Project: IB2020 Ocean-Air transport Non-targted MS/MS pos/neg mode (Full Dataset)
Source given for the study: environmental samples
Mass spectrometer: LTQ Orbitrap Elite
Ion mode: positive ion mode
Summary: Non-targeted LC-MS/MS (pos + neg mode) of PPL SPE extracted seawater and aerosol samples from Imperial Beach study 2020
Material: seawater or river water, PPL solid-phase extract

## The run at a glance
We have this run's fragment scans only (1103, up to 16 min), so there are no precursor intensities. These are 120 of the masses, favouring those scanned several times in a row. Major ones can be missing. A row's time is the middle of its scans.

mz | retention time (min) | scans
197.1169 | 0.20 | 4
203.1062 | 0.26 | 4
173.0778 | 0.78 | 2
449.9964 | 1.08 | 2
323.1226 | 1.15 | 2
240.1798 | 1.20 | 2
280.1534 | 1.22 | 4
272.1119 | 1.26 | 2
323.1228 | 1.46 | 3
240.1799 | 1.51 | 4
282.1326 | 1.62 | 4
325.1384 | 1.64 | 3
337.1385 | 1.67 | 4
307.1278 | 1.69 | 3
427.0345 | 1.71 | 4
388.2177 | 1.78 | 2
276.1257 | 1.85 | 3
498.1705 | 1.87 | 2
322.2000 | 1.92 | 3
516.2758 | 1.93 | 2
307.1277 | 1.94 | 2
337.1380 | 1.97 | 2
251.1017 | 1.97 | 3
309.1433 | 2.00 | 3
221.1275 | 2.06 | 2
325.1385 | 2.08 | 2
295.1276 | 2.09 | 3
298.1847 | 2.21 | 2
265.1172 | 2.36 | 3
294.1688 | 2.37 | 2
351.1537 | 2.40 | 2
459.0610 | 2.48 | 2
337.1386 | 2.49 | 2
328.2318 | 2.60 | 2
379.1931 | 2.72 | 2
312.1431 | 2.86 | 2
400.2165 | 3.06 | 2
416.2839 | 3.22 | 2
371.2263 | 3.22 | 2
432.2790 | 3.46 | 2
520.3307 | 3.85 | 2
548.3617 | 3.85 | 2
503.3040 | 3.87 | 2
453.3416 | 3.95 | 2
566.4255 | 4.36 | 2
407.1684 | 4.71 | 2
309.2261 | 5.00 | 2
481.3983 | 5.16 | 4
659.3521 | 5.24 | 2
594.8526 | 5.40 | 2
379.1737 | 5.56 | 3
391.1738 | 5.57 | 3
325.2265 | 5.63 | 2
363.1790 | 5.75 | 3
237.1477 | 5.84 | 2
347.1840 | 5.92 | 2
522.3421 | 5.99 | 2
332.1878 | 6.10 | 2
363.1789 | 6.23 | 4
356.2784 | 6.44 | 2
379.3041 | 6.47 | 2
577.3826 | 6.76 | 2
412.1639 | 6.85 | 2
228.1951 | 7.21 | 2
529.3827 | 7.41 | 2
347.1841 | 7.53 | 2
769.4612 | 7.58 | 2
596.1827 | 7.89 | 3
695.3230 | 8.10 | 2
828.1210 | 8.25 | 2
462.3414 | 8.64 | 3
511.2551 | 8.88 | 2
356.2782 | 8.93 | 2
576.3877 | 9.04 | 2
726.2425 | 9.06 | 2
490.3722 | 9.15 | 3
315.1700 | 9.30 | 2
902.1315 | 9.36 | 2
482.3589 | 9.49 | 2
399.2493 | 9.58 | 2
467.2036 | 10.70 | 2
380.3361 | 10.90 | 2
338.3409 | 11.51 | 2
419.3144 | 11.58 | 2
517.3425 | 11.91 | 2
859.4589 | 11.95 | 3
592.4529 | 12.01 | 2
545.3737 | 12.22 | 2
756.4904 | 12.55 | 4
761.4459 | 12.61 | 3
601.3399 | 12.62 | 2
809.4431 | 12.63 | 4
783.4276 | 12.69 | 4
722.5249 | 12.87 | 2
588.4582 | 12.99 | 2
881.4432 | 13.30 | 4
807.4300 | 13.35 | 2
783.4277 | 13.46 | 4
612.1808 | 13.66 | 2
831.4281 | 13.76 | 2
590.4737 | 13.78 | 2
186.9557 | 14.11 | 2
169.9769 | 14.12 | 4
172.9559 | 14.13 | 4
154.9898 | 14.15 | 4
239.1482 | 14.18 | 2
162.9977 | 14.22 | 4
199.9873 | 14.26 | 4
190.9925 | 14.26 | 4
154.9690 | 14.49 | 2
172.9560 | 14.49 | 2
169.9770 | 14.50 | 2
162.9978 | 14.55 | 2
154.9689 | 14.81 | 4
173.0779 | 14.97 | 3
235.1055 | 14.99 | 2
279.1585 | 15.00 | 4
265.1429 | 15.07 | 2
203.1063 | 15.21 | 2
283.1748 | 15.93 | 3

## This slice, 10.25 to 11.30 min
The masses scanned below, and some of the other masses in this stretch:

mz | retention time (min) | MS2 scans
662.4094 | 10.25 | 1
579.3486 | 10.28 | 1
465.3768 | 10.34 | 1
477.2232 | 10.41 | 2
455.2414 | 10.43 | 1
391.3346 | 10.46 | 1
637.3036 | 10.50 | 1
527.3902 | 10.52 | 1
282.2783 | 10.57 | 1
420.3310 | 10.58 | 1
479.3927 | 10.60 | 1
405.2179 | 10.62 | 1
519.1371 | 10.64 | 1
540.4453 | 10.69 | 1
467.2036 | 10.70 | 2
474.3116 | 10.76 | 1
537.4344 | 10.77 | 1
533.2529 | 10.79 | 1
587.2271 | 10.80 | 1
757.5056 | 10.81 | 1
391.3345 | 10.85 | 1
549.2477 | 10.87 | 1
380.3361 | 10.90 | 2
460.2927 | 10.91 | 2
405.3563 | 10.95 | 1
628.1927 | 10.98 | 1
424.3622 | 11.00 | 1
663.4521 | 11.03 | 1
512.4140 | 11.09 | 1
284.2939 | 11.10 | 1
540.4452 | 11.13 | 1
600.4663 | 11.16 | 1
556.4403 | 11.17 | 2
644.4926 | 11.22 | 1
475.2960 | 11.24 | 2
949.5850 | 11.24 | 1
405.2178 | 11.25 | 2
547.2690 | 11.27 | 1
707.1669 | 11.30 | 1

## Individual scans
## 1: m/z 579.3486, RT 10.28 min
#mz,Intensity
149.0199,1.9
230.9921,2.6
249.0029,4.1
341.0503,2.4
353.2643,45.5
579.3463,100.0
Tentatively CCCCCCCCCc1ccc(OCCOCCOCCOCCOCCOCCOCC(=O)OC)cc1 or a related isomer (C30H52O9, [M+Na]+). Another ion of the same compound would help confirm this. Estimated probability 0.52.
Peak formulas, by exact mass:
- 149.0199 C6H6NaO3+
- 353.2643 C19H38NaO4+
- 579.3463 C30H52NaO9+ precursor

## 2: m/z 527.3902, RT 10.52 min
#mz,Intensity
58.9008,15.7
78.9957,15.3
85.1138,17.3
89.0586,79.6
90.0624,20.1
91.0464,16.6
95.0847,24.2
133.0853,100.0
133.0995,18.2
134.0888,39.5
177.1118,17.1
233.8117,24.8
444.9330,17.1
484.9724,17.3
Fragments with one fitting formula: 133.0853 C6H13O3+, 95.0847 C7H11+, 89.0586 C4H9O2+. No confident formula. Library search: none.

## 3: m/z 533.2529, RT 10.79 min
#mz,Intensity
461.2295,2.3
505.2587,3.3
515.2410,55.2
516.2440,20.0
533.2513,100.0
Best ion formula, uncertain: C33H33N4O3+. Estimated probability 0.60.
Peak formulas, by exact mass:
- 461.2295 C30H29N4O+ (C3H4O2 lost)
- 515.2410 C33H31N4O2+ (H2O lost)
- 533.2513 C33H33N4O3+ precursor

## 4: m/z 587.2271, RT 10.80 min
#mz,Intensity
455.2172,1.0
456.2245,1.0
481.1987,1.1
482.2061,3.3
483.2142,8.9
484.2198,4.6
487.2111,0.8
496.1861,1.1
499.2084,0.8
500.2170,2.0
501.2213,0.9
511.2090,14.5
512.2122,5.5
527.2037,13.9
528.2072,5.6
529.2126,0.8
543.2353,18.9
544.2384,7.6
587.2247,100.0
Best ion formula, uncertain: C35H31N4O5+. This scan alone may not settle the call. Estimated probability 0.73.
Chance of each structure for C35H30N4O5 [M+H]+:
- C=CC1=C(C)c2cc3[nH]c(c(C=CC(=O)O)c3C)c3c4nc(cc5[nH]c(cc1n2)c(C)c5C=C)C(C)=C4C(=O)C3C(=O)OC 27%
- something else 73%
Peak formulas, by exact mass:
- 499.2084 C32H27N4O2+ (C3H4O3 lost)
- 500.2170 C32H28N4O2+•
- 511.2090 C33H27N4O2+ (C2H4O3 lost)
- 527.2037 C33H27N4O3+ (C2H4O2 lost)
- 543.2353 C34H31N4O3+ (CO2 lost)
- 587.2247 C35H31N4O5+ precursor

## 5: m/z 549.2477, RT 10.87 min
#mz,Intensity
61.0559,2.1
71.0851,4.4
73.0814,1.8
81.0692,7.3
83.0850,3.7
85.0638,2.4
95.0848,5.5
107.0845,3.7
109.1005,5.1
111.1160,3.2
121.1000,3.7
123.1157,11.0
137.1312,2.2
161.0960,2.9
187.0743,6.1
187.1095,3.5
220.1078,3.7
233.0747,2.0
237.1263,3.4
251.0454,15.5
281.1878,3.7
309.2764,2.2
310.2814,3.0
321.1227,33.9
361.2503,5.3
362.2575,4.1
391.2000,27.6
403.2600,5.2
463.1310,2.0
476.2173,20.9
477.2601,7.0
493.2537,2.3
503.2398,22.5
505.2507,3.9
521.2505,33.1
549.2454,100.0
Likely formula C33H32N4O4 ([M+H]+, ion C33H33N4O4+). Estimated probability 0.75.
Chance of each structure for C33H32N4O4 [M+H]+:
- C=Cc1c(C)c2cc3nc4c5c6nc(cc7[nH]c(cc1[nH]2)c(C)c7CC)C(C)=C6C(=O)OC5(O)C(=O)CCC4C3C 6%
- C=Cc1c(C)c2cc3[nH]c(cc4nc(cc5nc(cc1[nH]2)C(C)=C5CCC(=O)O)C(CC(=O)O)=C4C)c(C)c3C=C 6%
- C=CC1=C(C)c2cc3[nH]c(c4c5[nH]c(cc6nc(cc1n2)C(C)=C6CC)c(C)c5C(=O)OC4=O)C(CCC=O)C3C (in silico) 4%
- something else 84%
Peak formulas, by exact mass:
- 71.0851 C5H11+
- 81.0692 C6H9+
- 83.0850 C6H11+
- 85.0638 C5H9O+
- 95.0848 C7H11+
- 107.0845 C8H11+
- 109.1005 C8H13+
- 111.1160 C8H15+
- 121.1000 C9H13+
- 123.1157 C9H15+
- 137.1312 C10H17+
- 161.0960 C11H13O+
- 187.0743 C12H11O2+
- 187.1095 C11H13N3+•
- 220.1078 C13H16O3+•
- 237.1263 C17H17O+
- 281.1878 C20H25O+
- 391.2000 C24H27N2O3+ (C9H6N2O lost)
- 476.2173 C30H28N4O2+•
- 503.2398 C32H31N4O2+ (CH2O2 lost)
- 521.2505 C32H33N4O3+ (CO lost)
- 549.2454 C33H33N4O4+ precursor

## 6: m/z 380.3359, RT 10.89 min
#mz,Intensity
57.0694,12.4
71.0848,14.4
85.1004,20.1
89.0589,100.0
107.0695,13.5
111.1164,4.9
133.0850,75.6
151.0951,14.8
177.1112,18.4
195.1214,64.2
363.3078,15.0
Tentatively 3,6,9,12-Tetraoxatetracosan-1-ol, CCCCCCCCCCCCOCCOCCOCCOCCO or a related isomer (C20H42O5, [M+NH4]+). Estimated probability 0.69.
Peak formulas, by exact mass:
- 57.0694 C4H9+
- 71.0848 C5H11+
- 85.1004 C6H13+
- 107.0695 C4H11O3+
- 111.1164 C8H15+
- 151.0951 C6H15O4+
- 195.1214 C8H19O5+ (C12H27N lost)
- 363.3078 C20H43O5+ (NH3 lost)

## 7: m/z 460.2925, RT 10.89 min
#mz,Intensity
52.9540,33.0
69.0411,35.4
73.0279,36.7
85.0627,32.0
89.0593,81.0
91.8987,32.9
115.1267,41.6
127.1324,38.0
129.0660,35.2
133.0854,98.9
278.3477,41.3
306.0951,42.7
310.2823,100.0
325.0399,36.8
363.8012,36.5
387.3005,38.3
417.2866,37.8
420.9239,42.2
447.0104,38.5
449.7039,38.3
Best ion formula, uncertain: C20H46NO8S+. Another ion of the same compound would help confirm this.

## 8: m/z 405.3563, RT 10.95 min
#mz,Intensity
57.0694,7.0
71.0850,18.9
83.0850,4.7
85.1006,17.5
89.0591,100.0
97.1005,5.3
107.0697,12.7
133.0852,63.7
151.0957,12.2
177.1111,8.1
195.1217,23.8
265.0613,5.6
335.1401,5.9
Tentatively 2-[2-[2-(2-pentadecoxyethoxy)ethoxy]ethoxy]ethanol, CCCCCCCCCCCCCCCOCCOCCOCCOCCO or a related isomer (C23H48O5, [M+H]+). Estimated probability 0.68.
Peak formulas, by exact mass:
- 57.0694 C4H9+
- 71.0850 C5H11+
- 83.0850 C6H11+
- 85.1006 C6H13+
- 97.1005 C7H13+
- 107.0697 C4H11O3+
- 151.0957 C6H15O4+
- 195.1217 C8H19O5+

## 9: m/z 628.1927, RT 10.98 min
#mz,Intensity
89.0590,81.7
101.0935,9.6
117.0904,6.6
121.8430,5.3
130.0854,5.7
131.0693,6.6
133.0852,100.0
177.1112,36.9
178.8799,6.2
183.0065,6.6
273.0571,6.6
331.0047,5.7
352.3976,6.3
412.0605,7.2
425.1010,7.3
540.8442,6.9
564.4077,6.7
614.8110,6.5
Fragments with one fitting formula: 133.0852 C6H13O3+, 131.0693 C6H11O3+, 130.0854 C6H12NO2+, 117.0904 C6H13O2+, 89.0590 C4H9O2+. No confident formula. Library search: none.

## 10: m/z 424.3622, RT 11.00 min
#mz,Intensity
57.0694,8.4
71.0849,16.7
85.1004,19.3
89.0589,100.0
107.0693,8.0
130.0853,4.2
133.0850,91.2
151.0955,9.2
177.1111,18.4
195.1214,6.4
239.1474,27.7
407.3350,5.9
Likely Laureth-5, CCCCCCCCCCCCOCCOCCOCCOCCOCCO or a close isomer (C22H46O6, [M+NH4]+). Estimated probability 0.81.
Peak formulas, by exact mass:
- 57.0694 C4H9+
- 71.0849 C5H11+
- 85.1004 C6H13+
- 107.0693 C4H11O3+
- 151.0955 C6H15O4+
- 195.1214 C8H19O5+
- 239.1474 C10H23O6+ (C12H27N lost)
- 407.3350 C22H47O6+ (NH3 lost)

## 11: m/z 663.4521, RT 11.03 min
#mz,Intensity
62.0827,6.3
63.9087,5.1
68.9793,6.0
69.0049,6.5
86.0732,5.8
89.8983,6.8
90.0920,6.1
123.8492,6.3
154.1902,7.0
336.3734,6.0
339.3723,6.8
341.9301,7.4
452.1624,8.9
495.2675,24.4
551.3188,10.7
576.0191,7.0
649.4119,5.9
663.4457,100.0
Best ion formula, uncertain: C42H64O4P+.

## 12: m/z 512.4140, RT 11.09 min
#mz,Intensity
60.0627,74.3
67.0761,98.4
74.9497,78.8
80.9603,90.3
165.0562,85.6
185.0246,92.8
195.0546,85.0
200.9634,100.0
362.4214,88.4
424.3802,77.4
The ion is C26H58NO8+. This scan alone may not settle the call.

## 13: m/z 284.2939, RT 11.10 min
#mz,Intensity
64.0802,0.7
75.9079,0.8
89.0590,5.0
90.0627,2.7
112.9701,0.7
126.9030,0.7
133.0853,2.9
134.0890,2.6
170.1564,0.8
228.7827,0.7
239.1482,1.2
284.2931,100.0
The ion is C18H38NO+. This scan alone may not settle the call.

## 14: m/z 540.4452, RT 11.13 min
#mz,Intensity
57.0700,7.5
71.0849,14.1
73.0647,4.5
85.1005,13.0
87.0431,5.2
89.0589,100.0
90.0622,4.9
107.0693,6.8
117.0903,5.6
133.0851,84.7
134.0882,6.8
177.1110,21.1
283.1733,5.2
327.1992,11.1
Tentatively CCCCCCCCCCCCCCOCCOCCOCCOCCOCCOCCOCCO or a related isomer (C28H58O8, [M+NH4]+). Estimated probability 0.57.
Peak formulas, by exact mass:
- 57.0700 C4H9+
- 71.0849 C5H11+
- 73.0647 C4H9O+
- 85.1005 C6H13+
- 87.0431 C4H7O2+
- 107.0693 C4H11O3+
- 117.0903 C6H13O2+
- 283.1733 C12H27O7+
- 327.1992 C14H31O8+

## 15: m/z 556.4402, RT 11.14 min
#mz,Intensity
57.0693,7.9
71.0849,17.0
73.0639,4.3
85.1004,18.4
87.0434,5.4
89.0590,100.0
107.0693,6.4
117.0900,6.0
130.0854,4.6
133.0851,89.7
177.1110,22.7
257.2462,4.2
Tentatively Octaethylene glycol monododecyl ether, CCCCCCCCCCCCOCCOCCOCCOCCOCCOCCOCCOCCO or a related isomer (C28H58O9, [M+NH4]+). Estimated probability 0.57.
Peak formulas, by exact mass:
- 57.0693 C4H9+
- 71.0849 C5H11+
- 73.0639 C4H9O+
- 85.1004 C6H13+
- 87.0434 C4H7O2+
- 89.0590 C4H9O2+
- 107.0693 C4H11O3+
- 117.0900 C6H13O2+
- 133.0851 C6H13O3+
- 177.1110 C8H17O4+
- 257.2462 C16H33O2+

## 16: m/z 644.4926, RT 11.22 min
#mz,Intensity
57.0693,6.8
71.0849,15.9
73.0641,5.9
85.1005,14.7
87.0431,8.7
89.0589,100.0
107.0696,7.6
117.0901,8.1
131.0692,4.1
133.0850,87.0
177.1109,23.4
Tentatively CCCCCCCCCCCCOCCOCCOCCOCCOCCOCCOCCOCCOCCOCCO or a related isomer (C32H66O11, [M+NH4]+). Estimated probability 0.53.
Peak formulas, by exact mass:
- 57.0693 C4H9+
- 71.0849 C5H11+
- 73.0641 C4H9O+
- 85.1005 C6H13+
- 87.0431 C4H7O2+
- 89.0589 C4H9O2+
- 107.0696 C4H11O3+
- 117.0901 C6H13O2+
- 131.0692 C6H11O3+
- 133.0850 C6H13O3+
- 177.1109 C8H17O4+

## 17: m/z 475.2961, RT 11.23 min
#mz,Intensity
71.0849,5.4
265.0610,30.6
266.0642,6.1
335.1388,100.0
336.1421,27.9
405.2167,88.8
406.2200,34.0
Best ion formula, uncertain: C28H44O4P+. Estimated probability 0.85.
Peak formulas, by exact mass:
- 71.0849 C5H11+
- 265.0610 C13H14O4P+
- 335.1388 C18H24O4P+ (C10H20 lost)
- 405.2167 C23H34O4P+ (C5H10 lost)

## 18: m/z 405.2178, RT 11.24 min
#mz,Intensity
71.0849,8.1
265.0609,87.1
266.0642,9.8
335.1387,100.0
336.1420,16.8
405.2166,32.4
Likely formula C23H33O4P ([M+H]+, ion C23H34O4P+). Estimated probability 0.87. Class: Organic phosphoric acids and derivatives.
Chance of each structure for C23H33O4P [M+H]+:
- CCC(C)(C)c1ccc(OP(=O)(OC)Oc2ccc(C(C)(C)CC)cc2)cc1 (in silico) 17%
- something else 83%
Peak formulas, by exact mass:
- 71.0849 C5H11+
- 265.0609 C13H14O4P+ (C10H20 lost)
- 335.1387 C18H24O4P+ (C5H10 lost)
- 405.2166 C23H34O4P+ precursor

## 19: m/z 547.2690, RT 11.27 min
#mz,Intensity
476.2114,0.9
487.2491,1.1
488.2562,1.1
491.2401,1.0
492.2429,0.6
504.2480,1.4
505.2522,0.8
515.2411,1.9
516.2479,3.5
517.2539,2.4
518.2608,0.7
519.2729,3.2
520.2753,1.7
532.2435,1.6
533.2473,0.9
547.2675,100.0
Best ion formula, uncertain: C34H35N4O3+. Estimated probability 0.54.
Chance of each structure for C34H34N4O3 [M+H]+:
- C=CC1=C(C)C2=NC1=CC1=NC(=CC3=C(C)C4=C(O)C5(OC)C(=O)CCC6C(=C5C4=N3)NC(=C2)C6C)C(CC)=C1C 45%
- something else 55%
Peak formulas, by exact mass:
- 491.2401 C31H31N4O2+ (C3H4O lost)
- 504.2480 C32H32N4O2+•
- 515.2411 C33H31N4O2+ (CH4O lost)
- 516.2479 C33H32N4O2+•
- 519.2729 C33H35N4O2+ (CO lost)
- 532.2435 C33H32N4O3+•
- 547.2675 C34H35N4O3+ precursor

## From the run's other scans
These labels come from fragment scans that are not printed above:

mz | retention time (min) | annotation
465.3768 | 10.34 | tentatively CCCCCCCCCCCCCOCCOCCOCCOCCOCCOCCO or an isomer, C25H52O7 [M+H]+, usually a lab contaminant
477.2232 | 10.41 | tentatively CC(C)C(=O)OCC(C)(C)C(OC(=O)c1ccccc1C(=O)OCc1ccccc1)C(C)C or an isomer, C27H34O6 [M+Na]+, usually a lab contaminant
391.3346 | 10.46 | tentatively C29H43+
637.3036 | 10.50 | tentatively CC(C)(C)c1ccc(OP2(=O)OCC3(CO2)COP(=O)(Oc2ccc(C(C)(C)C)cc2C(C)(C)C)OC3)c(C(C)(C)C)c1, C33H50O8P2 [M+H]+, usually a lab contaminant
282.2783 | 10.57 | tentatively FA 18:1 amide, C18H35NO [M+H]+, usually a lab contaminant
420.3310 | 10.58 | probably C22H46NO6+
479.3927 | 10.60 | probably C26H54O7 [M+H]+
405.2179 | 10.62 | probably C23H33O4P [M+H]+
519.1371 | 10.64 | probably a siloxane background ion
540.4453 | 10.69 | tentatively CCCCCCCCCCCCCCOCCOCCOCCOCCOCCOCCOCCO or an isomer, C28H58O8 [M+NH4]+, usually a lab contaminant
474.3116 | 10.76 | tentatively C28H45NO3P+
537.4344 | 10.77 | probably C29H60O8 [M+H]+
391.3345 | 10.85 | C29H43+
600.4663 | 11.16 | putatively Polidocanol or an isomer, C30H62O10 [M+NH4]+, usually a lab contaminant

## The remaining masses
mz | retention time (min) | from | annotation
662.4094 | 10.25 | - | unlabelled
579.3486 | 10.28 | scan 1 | tentatively CCCCCCCCCc1ccc(OCCOCCOCCOCCOCCOCCOCC(=O)OC)cc1 or an isomer, C30H52O9 [M+Na]+, usually a lab contaminant
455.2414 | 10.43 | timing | probably [M+H]+ of the molecule that gives 477.2232 (C27H34O6), usually a lab contaminant
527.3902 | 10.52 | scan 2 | unlabelled
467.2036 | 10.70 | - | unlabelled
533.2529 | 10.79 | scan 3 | tentatively C33H33N4O3+
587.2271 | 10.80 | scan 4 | tentatively C35H31N4O5+
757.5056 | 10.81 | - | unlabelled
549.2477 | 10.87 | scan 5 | probably C33H32N4O4 [M+H]+
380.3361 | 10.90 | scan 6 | tentatively 3,6,9,12-Tetraoxatetracosan-1-ol or an isomer, C20H42O5 [M+NH4]+, usually a lab contaminant
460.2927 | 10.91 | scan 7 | tentatively C20H46NO8S+
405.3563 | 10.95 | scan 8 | tentatively 2-[2-[2-(2-pentadecoxyethoxy)ethoxy]ethoxy]ethanol or an isomer, C23H48O5 [M+H]+, usually a lab contaminant
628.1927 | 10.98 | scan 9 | unlabelled
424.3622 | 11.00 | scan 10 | likely Laureth-5 or an isomer, C22H46O6 [M+NH4]+, usually a lab contaminant
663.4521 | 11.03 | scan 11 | tentatively C42H64O4P+
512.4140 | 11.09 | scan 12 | probably C26H58NO8+
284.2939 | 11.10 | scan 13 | probably C18H38NO+
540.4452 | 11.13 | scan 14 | tentatively CCCCCCCCCCCCCCOCCOCCOCCOCCOCCOCCOCCO or an isomer, C28H58O8 [M+NH4]+, usually a lab contaminant
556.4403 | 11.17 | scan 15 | tentatively Octaethylene glycol monododecyl ether or an isomer, C28H58O9 [M+NH4]+, usually a lab contaminant
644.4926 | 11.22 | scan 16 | tentatively CCCCCCCCCCCCOCCOCCOCCOCCOCCOCCOCCOCCOCCOCCO or an isomer, C32H66O11 [M+NH4]+, usually a lab contaminant
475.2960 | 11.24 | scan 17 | tentatively C28H44O4P+
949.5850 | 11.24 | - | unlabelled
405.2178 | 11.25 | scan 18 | probably C23H33O4P [M+H]+
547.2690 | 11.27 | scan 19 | tentatively C34H35N4O3+
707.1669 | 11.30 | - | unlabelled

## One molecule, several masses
- At 10.41 min, 2 masses probably come from one molecule, tentatively CC(C)C(=O)OCC(C)(C)C(OC(=O)c1ccccc1C(=O)OCc1ccccc1)C(C)C or an isomer (C27H34O6), usually a lab contaminant: 477.2232 [M+Na]+ and 455.2414 [M+H]+.